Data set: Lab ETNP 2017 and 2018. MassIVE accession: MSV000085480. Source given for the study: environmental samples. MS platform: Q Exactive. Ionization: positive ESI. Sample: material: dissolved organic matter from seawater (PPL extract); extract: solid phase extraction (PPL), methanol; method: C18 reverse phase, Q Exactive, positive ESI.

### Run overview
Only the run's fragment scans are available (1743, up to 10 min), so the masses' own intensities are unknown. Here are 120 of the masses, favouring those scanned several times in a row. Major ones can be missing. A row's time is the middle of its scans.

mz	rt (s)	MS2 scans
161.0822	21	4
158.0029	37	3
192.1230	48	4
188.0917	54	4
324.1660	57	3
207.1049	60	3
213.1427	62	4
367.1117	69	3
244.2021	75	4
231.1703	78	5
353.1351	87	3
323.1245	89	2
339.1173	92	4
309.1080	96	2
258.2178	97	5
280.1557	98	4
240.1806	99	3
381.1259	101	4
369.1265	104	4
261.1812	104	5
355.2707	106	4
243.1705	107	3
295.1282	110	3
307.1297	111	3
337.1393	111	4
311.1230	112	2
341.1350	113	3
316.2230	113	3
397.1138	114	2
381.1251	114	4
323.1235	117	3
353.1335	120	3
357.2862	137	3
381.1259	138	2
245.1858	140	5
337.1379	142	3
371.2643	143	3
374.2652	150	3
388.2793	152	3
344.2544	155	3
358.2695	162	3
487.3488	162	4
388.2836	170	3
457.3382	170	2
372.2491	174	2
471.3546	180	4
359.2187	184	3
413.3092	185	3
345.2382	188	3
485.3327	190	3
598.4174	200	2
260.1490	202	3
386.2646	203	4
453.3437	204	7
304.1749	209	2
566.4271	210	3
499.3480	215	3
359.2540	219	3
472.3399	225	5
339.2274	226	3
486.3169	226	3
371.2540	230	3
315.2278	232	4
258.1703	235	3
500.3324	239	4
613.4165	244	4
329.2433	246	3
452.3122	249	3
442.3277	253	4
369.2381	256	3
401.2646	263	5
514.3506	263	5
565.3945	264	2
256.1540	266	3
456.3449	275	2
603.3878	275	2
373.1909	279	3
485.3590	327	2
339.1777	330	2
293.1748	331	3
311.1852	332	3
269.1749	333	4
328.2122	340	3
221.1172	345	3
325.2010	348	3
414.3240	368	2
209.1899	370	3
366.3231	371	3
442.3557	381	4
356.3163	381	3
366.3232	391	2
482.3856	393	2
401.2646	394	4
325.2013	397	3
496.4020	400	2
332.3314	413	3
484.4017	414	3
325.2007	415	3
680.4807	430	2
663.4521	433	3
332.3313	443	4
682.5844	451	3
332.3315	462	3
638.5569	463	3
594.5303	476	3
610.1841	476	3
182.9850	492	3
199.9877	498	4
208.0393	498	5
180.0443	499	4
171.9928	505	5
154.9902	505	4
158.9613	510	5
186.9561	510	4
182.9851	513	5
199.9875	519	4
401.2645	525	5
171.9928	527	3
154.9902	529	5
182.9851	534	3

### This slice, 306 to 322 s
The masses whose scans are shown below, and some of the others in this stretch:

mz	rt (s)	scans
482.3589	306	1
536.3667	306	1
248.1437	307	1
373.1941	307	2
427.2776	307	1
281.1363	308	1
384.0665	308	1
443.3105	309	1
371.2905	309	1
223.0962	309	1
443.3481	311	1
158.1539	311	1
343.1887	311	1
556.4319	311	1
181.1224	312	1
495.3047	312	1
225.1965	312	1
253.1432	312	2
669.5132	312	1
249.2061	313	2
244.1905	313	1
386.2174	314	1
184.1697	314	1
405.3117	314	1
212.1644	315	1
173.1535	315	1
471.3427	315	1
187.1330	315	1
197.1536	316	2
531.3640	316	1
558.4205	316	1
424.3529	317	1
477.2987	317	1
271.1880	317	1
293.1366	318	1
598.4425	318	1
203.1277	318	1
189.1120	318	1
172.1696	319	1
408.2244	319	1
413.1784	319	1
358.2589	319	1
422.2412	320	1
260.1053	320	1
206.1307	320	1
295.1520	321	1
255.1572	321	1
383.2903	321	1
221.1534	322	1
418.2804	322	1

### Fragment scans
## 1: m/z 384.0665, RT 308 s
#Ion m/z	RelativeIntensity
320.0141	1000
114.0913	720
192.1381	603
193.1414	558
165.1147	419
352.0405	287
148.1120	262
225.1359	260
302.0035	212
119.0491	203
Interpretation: Losses from the precursor: CH4O to 352.0405. Fragments with one fitting formula: 148.1120 C10H14N+, 114.0913 C6H12NO+. No confident formula. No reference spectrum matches.

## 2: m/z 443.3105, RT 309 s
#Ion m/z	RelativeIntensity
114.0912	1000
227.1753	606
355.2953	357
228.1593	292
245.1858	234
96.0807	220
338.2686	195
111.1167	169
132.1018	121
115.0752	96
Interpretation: Fragments with one fitting formula: 114.0912 C6H12NO+, 111.1167 C8H15+, 96.0807 C6H10N+. Tentative formulas, best first: C23H43N2O6+ 0.21. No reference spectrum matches.

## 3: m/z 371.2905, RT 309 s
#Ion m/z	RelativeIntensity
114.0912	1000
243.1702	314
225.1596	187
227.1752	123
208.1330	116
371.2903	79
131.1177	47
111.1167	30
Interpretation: The ion is C20H39N2O4+. Confidence 0.99.
Peaks:
- 371.2903 C20H39N2O4+ precursor
- 243.1702 C12H23N2O3+ (C8H16O lost)
- 227.1752 C12H23N2O2+ (C8H16O2 lost)
- 225.1596 C12H21N2O2+ (C8H18O2 lost)
- 131.1177 C6H15N2O+
- 114.0912 C6H12NO+

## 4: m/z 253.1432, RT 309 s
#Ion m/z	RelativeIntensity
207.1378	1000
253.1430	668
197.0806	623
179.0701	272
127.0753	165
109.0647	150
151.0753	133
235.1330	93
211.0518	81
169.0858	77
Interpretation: Ion C14H21O4+, likely [M+H]+ of C14H20O4; structure open. Confidence 0.91.
Peaks:
- 253.1430 C14H21O4+ precursor
- 235.1330 C14H19O3+ (H2O lost)
- 207.1378 C13H19O2+ (CH2O2 lost)
- 197.0806 C10H13O4+ (C4H8 lost)
- 179.0701 C10H11O3+ (C4H10O lost)
- 169.0858 C9H13O3+ (C5H8O lost)
- 151.0753 C9H11O2+ (C5H10O2 lost)
- 127.0753 C7H11O2+ (C7H10O2 lost)
- 109.0647 C7H9O+ (C7H12O3 lost)

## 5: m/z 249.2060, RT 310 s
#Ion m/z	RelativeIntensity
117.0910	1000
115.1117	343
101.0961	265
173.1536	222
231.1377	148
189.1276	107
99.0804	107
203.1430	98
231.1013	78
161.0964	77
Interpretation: Ion C13H29O4+, likely [M+H]+ of C13H28O4; structure open. Confidence 0.96.
Peaks:
- 173.1536 C10H21O2+ (C3H8O2 lost)
- 117.0910 C6H13O2+ (C7H16O2 lost)
- 115.1117 C7H15O+ (C6H14O3 lost)
- 101.0961 C6H13O+ (C7H16O3 lost)
- 99.0804 C6H11O+

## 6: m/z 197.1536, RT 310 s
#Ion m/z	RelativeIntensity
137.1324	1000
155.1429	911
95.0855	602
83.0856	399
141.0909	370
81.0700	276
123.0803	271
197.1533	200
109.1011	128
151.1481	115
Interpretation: The ion is C12H21O2+. Confidence 1.00.
Peaks:
- 197.1533 C12H21O2+ precursor
- 155.1429 C10H19O+ (C2H2O lost)
- 151.1481 C11H19+ (CH2O2 lost)
- 141.0909 C8H13O2+ (C4H8 lost)
- 137.1324 C10H17+ (C2H4O2 lost)
- 123.0803 C8H11O+ (C4H10O lost)
- 109.1011 C8H13+ (C4H8O2 lost)
- 95.0855 C7H11+ (C5H10O2 lost)
- 83.0856 C6H11+ (C6H10O2 lost)
- 81.0700 C6H9+ (C6H12O2 lost)

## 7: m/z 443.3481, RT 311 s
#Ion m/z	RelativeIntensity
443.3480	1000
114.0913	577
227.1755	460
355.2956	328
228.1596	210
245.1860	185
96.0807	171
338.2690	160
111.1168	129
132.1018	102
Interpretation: The ion is C24H47N2O5+. Confidence 0.99.
Peaks:
- 443.3480 C24H47N2O5+ precursor
- 355.2956 C20H39N2O3+ (C4H8O2 lost)
- 338.2690 C20H36NO3+ (C4H11NO2 lost)
- 245.1860 C12H25N2O3+ (C12H22O2 lost)
- 228.1596 C12H22NO3+
- 227.1755 C12H23N2O2+
- 132.1018 C6H14NO2+
- 114.0913 C6H12NO+
- 111.1168 C8H15+
- 96.0807 C6H10N+

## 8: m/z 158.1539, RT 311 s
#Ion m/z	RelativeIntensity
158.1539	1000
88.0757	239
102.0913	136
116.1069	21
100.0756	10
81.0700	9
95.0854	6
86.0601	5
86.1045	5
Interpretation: Ion C9H20NO+, likely [M+H]+ of C9H19NO; structure open. Confidence 1.00.
Peaks:
- 158.1539 C9H20NO+ precursor
- 116.1069 C6H14NO+ (C3H6 lost)
- 102.0913 C5H12NO+ (C4H8 lost)
- 100.0756 C5H10NO+ (C4H10 lost)
- 88.0757 C4H10NO+ (C5H10 lost)

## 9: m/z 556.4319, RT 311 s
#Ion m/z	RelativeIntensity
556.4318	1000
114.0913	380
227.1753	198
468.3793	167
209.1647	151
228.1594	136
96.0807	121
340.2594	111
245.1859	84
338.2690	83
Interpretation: Ion C30H58N3O6+, likely [M+H]+ of C30H57N3O6; structure open. Confidence 0.96.
Peaks:
- 556.4318 C30H58N3O6+ precursor
- 468.3793 C26H50N3O4+ (C4H8O2 lost)
- 340.2594 C18H34N3O3+
- 338.2690 C20H36NO3+
- 245.1859 C12H25N2O3+
- 228.1594 C12H22NO3+
- 227.1753 C12H23N2O2+
- 209.1647 C12H21N2O+
- 114.0913 C6H12NO+
- 96.0807 C6H10N+

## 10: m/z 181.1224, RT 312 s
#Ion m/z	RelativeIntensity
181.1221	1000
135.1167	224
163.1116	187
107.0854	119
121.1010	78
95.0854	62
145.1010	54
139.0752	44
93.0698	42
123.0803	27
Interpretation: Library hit: Dihydroactinidiolide; C11H16O2; [M+H]+; CC1(C)CCCC2(C)OC(=O)C=C12.
Peaks:
- 181.1221 C11H17O2+ precursor
- 163.1116 C11H15O+ (H2O lost)
- 145.1010 C11H13+ (2 H2O lost)
- 139.0752 C8H11O2+ (C3H6 lost)
- 135.1167 C10H15+ (CH2O2 lost)
- 123.0803 C8H11O+ (C3H6O lost)
- 121.1010 C9H13+ (C2H4O2 lost)
- 107.0854 C8H11+ (C3H6O2 lost)
- 95.0854 C7H11+ (C4H6O2 lost)
- 93.0698 C7H9+ (C4H8O2 lost)

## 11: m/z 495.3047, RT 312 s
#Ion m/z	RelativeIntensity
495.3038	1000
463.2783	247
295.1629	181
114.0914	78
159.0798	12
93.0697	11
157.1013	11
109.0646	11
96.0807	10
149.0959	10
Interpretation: Losses from the precursor: CH4O to 463.2783. Fragments with one fitting formula: 114.0914 C6H12NO+. No confident formula. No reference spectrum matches.

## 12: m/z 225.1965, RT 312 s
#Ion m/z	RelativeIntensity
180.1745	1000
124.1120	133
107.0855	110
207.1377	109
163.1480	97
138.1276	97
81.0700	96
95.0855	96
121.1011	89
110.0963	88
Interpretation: The ion is C13H25N2O+. Confidence 0.98.
Peaks:
- 180.1745 C12H22N+ (CH3NO lost)
- 163.1480 C12H19+ (CH6N2O lost)
- 138.1276 C9H16N+ (C4H9NO lost)
- 124.1120 C8H14N+ (C5H11NO lost)
- 121.1011 C9H13+ (C4H12N2O lost)
- 110.0963 C7H12N+ (C6H13NO lost)
- 107.0855 C8H11+ (C5H14N2O lost)
- 95.0855 C7H11+ (C6H14N2O lost)
- 81.0700 C6H9+ (C7H16N2O lost)

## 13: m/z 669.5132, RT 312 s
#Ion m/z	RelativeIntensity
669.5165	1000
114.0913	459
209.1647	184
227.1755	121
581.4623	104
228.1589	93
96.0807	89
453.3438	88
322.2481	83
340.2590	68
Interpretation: Fragments with one fitting formula: 114.0913 C6H12NO+, 96.0807 C6H10N+. No confident formula. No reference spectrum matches.

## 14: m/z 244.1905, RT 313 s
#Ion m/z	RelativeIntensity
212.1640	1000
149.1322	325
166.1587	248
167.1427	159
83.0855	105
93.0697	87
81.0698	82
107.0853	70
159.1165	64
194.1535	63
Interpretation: Ion C13H26NO3+, likely [M+H]+ of C13H25NO3; structure open. Confidence 1.00.
Peaks:
- 212.1640 C12H22NO2+ (CH4O lost)
- 194.1535 C12H20NO+
- 167.1427 C11H19O+ (C2H7NO2 lost)
- 166.1587 C11H20N+ (C2H6O3 lost)
- 159.1165 C12H15+
- 149.1322 C11H17+
- 107.0853 C8H11+
- 93.0697 C7H9+
- 83.0855 C6H11+ (C7H15NO3 lost)
- 81.0698 C6H9+ (C7H17NO3 lost)

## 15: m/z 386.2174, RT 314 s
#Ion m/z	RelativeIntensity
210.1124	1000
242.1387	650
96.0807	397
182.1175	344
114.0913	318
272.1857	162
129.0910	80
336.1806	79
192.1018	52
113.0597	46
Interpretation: Ion C19H32NO7+, likely [M+H]+ of C19H31NO7; structure open. Confidence 0.90.
Peaks:
- 336.1806 C18H26NO5+
- 272.1857 C14H26NO4+ (C5H6O3 lost)
- 242.1387 C12H20NO4+ (C7H12O3 lost)
- 210.1124 C11H16NO3+ (C8H16O4 lost)
- 192.1018 C11H14NO2+ (C8H18O5 lost)
- 182.1175 C10H16NO2+
- 129.0910 C7H13O2+
- 114.0913 C6H12NO+
- 113.0597 C6H9O2+
- 96.0807 C6H10N+

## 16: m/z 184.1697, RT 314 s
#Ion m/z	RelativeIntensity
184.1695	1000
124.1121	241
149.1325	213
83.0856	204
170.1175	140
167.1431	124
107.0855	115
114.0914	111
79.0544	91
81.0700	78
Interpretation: Ion C11H22NO+, likely [M+H]+ of C11H21NO; structure open. Confidence 0.81.
Peaks:
- 184.1695 C11H22NO+ precursor
- 167.1431 C11H19O+ (NH3 lost)
- 149.1325 C11H17+ (H2O + NH3 lost)
- 124.1121 C8H14N+ (C3H8O lost)
- 114.0914 C6H12NO+ (C5H10 lost)
- 107.0855 C8H11+
- 83.0856 C6H11+ (C5H11NO lost)
- 81.0700 C6H9+ (C5H13NO lost)
- 79.0544 C6H7+

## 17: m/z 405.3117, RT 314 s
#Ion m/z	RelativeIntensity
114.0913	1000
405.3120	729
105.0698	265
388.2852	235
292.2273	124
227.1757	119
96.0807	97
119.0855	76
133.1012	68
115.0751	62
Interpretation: Ion C24H41N2O3+, likely [M+H]+ of C24H40N2O3; structure open. Confidence 0.92.
Peaks:
- 405.3120 C24H41N2O3+ precursor
- 388.2852 C24H38NO3+ (NH3 lost)
- 292.2273 C18H30NO2+ (C6H11NO lost)
- 227.1757 C12H23N2O2+ (C12H18O lost)
- 133.1012 C10H13+
- 119.0855 C9H11+
- 115.0751 C6H11O2+
- 114.0913 C6H12NO+
- 105.0698 C8H9+
- 96.0807 C6H10N+

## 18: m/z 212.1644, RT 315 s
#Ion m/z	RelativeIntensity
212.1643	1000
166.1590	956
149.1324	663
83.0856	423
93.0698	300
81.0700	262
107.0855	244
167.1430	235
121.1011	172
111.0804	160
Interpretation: The ion is C12H22NO2+. Confidence 1.00.
Peaks:
- 212.1643 C12H22NO2+ precursor
- 167.1430 C11H19O+ (CH3NO lost)
- 166.1590 C11H20N+ (CH2O2 lost)
- 149.1324 C11H17+ (CH5NO2 lost)
- 121.1011 C9H13+ (C3H9NO2 lost)
- 111.0804 C7H11O+ (C5H11NO lost)
- 107.0855 C8H11+ (C4H11NO2 lost)
- 93.0698 C7H9+ (C5H13NO2 lost)
- 83.0856 C6H11+ (C6H11NO2 lost)
- 81.0700 C6H9+ (C6H13NO2 lost)

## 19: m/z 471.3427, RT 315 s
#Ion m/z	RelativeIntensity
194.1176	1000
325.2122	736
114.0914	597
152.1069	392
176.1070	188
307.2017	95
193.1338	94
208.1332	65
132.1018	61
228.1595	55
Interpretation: Best ion formula, uncertain: C25H47N2O6+. Confidence 0.59.
Peaks:
- 325.2122 C17H29N2O4+ (C8H18O2 lost)
- 228.1595 C12H22NO3+
- 208.1332 C12H18NO2+
- 194.1176 C11H16NO2+
- 193.1338 C11H17N2O+
- 176.1070 C11H14NO+
- 152.1069 C9H14NO+
- 132.1018 C6H14NO2+
- 114.0914 C6H12NO+

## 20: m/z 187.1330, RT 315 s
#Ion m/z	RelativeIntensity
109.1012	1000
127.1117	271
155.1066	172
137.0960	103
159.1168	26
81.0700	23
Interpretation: Ion C10H19O3+, likely [M+H]+ of C10H18O3; structure open. Confidence 0.95.
Peaks:
- 155.1066 C9H15O2+ (CH4O lost)
- 137.0960 C9H13O+
- 127.1117 C8H15O+ (C2H4O2 lost)
- 109.1012 C8H13+ (C2H6O3 lost)

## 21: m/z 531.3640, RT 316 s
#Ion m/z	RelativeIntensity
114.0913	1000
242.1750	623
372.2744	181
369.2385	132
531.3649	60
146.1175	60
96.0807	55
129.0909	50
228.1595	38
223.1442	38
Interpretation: Tentative formulas, best first: C27H51N2O8+ 0.59. Under C27H51N2O8+: assigned product ions: 372.2744 C20H38NO5+, 369.2385 C19H33N2O5+, 242.1750 C13H24NO3+, 146.1175 C7H16NO2+, 129.0909 C7H13O2+, 114.0913 C6H12NO+, 96.0807 C6H10N+. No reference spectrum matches.

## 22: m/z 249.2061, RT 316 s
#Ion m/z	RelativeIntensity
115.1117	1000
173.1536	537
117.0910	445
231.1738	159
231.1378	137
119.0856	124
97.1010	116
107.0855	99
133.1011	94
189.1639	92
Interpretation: Ion C13H29O4+, likely [M+H]+ of C13H28O4; structure open. Confidence 0.77. Likely class: Organooxygen compounds.
Peaks:
- 173.1536 C10H21O2+ (C3H8O2 lost)
- 133.1011 C10H13+
- 119.0856 C9H11+
- 117.0910 C6H13O2+ (C7H16O2 lost)
- 115.1117 C7H15O+ (C6H14O3 lost)
- 107.0855 C8H11+
- 97.1010 C7H13+

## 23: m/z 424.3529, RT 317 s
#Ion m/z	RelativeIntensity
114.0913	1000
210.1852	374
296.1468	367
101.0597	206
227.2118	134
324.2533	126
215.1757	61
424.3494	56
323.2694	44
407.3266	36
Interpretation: Best ion formula, uncertain: C24H46N3O3+. Confidence 0.73.
Peaks:
- 424.3494 C24H46N3O3+ precursor
- 324.2533 C19H34NO3+ (C5H12N2 lost)
- 323.2694 C19H35N2O2+ (C5H11NO lost)
- 227.2118 C13H27N2O+ (C11H19NO2 lost)
- 215.1757 C11H23N2O2+
- 210.1852 C13H24NO+
- 114.0913 C6H12NO+
- 101.0597 C5H9O2+

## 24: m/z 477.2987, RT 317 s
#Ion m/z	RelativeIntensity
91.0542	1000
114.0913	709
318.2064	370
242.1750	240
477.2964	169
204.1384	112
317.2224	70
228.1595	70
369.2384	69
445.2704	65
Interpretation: Ion C26H41N2O6+, likely [M+H]+ of C26H40N2O6; structure open. Confidence 0.99.
Peaks:
- 477.2964 C26H41N2O6+ precursor
- 445.2704 C25H37N2O5+ (CH4O lost)
- 369.2384 C19H33N2O5+ (C7H8O lost)
- 318.2064 C19H28NO3+ (C7H13NO3 lost)
- 317.2224 C19H29N2O2+ (C7H12O4 lost)
- 242.1750 C13H24NO3+
- 228.1595 C12H22NO3+
- 204.1384 C13H18NO+
- 114.0913 C6H12NO+
- 91.0542 C7H7+

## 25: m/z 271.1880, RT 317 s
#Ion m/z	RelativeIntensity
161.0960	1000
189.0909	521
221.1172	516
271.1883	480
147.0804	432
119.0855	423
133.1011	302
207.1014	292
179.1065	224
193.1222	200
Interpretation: Elutes with scan 5, and together they fit one molecule, C13H28O4, as [M+H]+ there and [M+Na]+ here. So this ion is probably C13H28NaO4+.

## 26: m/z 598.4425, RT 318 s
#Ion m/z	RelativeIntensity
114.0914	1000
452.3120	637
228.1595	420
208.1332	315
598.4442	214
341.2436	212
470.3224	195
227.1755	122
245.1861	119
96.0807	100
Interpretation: Fragments with one fitting formula: 114.0914 C6H12NO+, 96.0807 C6H10N+. Tentative formulas, best first: C32H60N3O7+ 0.23. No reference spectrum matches.

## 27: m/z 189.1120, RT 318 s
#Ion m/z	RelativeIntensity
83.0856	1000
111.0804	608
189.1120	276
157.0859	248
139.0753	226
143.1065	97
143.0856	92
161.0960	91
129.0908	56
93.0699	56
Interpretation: The ion is C9H17O4+. Confidence 1.00.
Peaks:
- 189.1120 C9H17O4+ precursor
- 157.0859 C8H13O3+ (CH4O lost)
- 143.1065 C8H15O2+ (CH2O2 lost)
- 139.0753 C8H11O2+
- 129.0908 C7H13O2+ (C2H4O2 lost)
- 111.0804 C7H11O+ (C2H6O3 lost)
- 93.0699 C7H9+
- 83.0856 C6H11+ (C3H6O4 lost)

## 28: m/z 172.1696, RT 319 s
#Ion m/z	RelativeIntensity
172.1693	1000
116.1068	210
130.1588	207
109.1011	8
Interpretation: Ion C10H22NO+, likely [M+H]+ of C10H21NO; structure open. Confidence 0.98.
Peaks:
- 172.1693 C10H22NO+ precursor
- 130.1588 C8H20N+ (C2H2O lost)
- 116.1068 C6H14NO+ (C4H8 lost)
Candidates for C10H21NO [M+H]+, with the chance of each:
- N,N-Dibutylacetamide, CCCCN(CCCC)C(C)=O: 0.17
- not listed: 0.83

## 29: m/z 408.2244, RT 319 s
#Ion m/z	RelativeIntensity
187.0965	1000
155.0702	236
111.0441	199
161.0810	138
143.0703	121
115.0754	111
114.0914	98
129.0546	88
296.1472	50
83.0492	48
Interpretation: Ion C18H34NO9+, likely [M+NH4]+ of C18H30O9; structure open. Confidence 0.97. Likely class: Carboxylic acids and derivatives.
Peaks:
- 187.0965 C9H15O4+
- 161.0810 C7H13O4+
- 155.0702 C8H11O3+
- 143.0703 C7H11O3+
- 129.0546 C6H9O3+
- 115.0754 C6H11O2+
- 111.0441 C6H7O2+
- 83.0492 C5H7O+
Candidates for C18H30O9 [M+NH4]+, with the chance of each:
- COC(=O)CCCCC(=O)OCCOCCOC(=O)CCCCC(=O)OC (in silico): 0.16
- CCCC(C(=O)OC)C(=O)OCCOCCOC(=O)C(CCC)C(=O)OC: 0.05
- COC(=O)C(C(=O)OCCOCCOC(=O)C(C(=O)OC)C(C)C)C(C)C: 0.05
- not listed: 0.74

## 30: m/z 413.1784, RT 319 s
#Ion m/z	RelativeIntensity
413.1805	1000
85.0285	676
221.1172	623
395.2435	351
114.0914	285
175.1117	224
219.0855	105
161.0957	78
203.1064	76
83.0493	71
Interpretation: Elutes with scan 29, and together they fit one molecule, C18H30O9, as [M+NH4]+ there and [M+Na]+ here. That would make the ion C18H30NaO9+.
Peaks:
- 413.1805 C18H30NaO9+ precursor
- 221.1172 C13H17O3+
- 219.0855 C9H15O6+ (C9H15NaO3 lost)
- 203.1064 C13H15O2+
- 175.1117 C12H15O+
- 161.0957 C11H13O+
- 85.0285 C4H5O2+
- 83.0493 C5H7O+

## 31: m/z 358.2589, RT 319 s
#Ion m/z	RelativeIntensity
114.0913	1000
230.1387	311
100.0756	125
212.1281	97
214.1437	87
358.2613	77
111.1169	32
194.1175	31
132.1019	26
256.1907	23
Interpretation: Best ion formula, uncertain: C19H36NO5+. Confidence 0.55.
Peaks:
- 358.2613 C19H36NO5+ precursor
- 230.1387 C11H20NO4+ (C8H16O lost)
- 214.1437 C11H20NO3+ (C8H16O2 lost)
- 212.1281 C11H18NO3+ (C8H18O2 lost)
- 114.0913 C6H12NO+
- 100.0756 C5H10NO+

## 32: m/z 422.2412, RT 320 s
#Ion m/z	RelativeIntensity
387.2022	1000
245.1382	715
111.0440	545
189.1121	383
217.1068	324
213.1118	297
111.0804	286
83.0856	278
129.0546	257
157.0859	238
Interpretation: Ion C19H36NO9+, likely [M+NH4]+ of C19H32O9; structure open. Confidence 0.99.
Peaks:
- 387.2022 C19H31O8+ (H2O + NH3 lost)
- 245.1382 C12H21O5+ (C7H15NO4 lost)
- 217.1068 C10H17O5+
- 213.1118 C11H17O4+
- 189.1121 C9H17O4+
- 157.0859 C8H13O3+
- 129.0546 C6H9O3+
- 111.0804 C7H11O+
- 111.0440 C6H7O2+
- 83.0856 C6H11+

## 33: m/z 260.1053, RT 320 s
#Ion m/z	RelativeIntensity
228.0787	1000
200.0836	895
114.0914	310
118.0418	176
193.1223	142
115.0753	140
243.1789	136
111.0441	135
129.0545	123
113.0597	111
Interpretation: Losses from the precursor: CH4O to 228.0787, C2H4O2 to 200.0836. Fragments with one fitting formula: 129.0545 C6H9O3+, 115.0753 C6H11O2+, 114.0914 C6H12NO+, 113.0597 C6H9O2+, 111.0441 C6H7O2+. No confident formula. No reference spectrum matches.

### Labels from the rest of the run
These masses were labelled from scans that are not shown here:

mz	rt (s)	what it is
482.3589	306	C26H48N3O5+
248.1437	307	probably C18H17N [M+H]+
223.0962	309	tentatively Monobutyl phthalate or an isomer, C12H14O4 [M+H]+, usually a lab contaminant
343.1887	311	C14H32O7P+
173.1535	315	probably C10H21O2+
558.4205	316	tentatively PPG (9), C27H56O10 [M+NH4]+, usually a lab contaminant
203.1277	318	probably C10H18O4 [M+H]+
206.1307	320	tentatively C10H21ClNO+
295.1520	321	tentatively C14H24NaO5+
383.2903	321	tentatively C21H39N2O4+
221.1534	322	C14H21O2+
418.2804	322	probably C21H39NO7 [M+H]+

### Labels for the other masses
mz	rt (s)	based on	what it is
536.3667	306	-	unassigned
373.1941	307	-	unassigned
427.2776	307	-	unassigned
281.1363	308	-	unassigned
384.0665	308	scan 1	unassigned
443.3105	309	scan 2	unassigned
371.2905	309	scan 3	C20H39N2O4+
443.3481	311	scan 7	C24H47N2O5+
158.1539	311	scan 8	probably C9H19NO [M+H]+
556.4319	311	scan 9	probably C30H57N3O6 [M+H]+
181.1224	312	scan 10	putatively Dihydroactinidiolide, C11H16O2 [M+H]+
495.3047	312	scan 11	unassigned
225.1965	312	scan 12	C13H25N2O+
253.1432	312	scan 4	probably C14H20O4 [M+H]+
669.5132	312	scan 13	unassigned
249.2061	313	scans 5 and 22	probably C13H28O4 [M+H]+
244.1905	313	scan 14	probably C13H25NO3 [M+H]+
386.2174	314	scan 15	probably C19H31NO7 [M+H]+
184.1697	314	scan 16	probably C11H21NO [M+H]+
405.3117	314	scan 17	probably C24H40N2O3 [M+H]+
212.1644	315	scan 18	C12H22NO2+
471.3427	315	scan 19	tentatively C25H47N2O6+
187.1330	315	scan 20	probably C10H18O3 [M+H]+
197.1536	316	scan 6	C12H21O2+
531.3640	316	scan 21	unassigned
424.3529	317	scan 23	tentatively C24H46N3O3+
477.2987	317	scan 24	probably C26H40N2O6 [M+H]+
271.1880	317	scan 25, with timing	probably [M+Na]+ of the molecule that gives 249.2061 (C13H28O4)
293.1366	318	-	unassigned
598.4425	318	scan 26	unassigned
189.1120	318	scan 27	C9H17O4+
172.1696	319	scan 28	probably C10H21NO [M+H]+
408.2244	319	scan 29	probably C18H30O9 [M+NH4]+
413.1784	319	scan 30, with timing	probably [M+Na]+ of the molecule that gives 408.2244 (C18H30O9)
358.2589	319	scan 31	tentatively C19H36NO5+
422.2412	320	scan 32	probably C19H32O9 [M+NH4]+
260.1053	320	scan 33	unassigned
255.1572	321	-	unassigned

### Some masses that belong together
- At 313 s, 2 masses probably come from one molecule, C13H28O4: 249.2061 [M+H]+ and 271.1880 [M+Na]+.
- At 319 s, 2 masses probably come from one molecule, C18H30O9: 408.2244 [M+NH4]+ and 413.1784 [M+Na]+.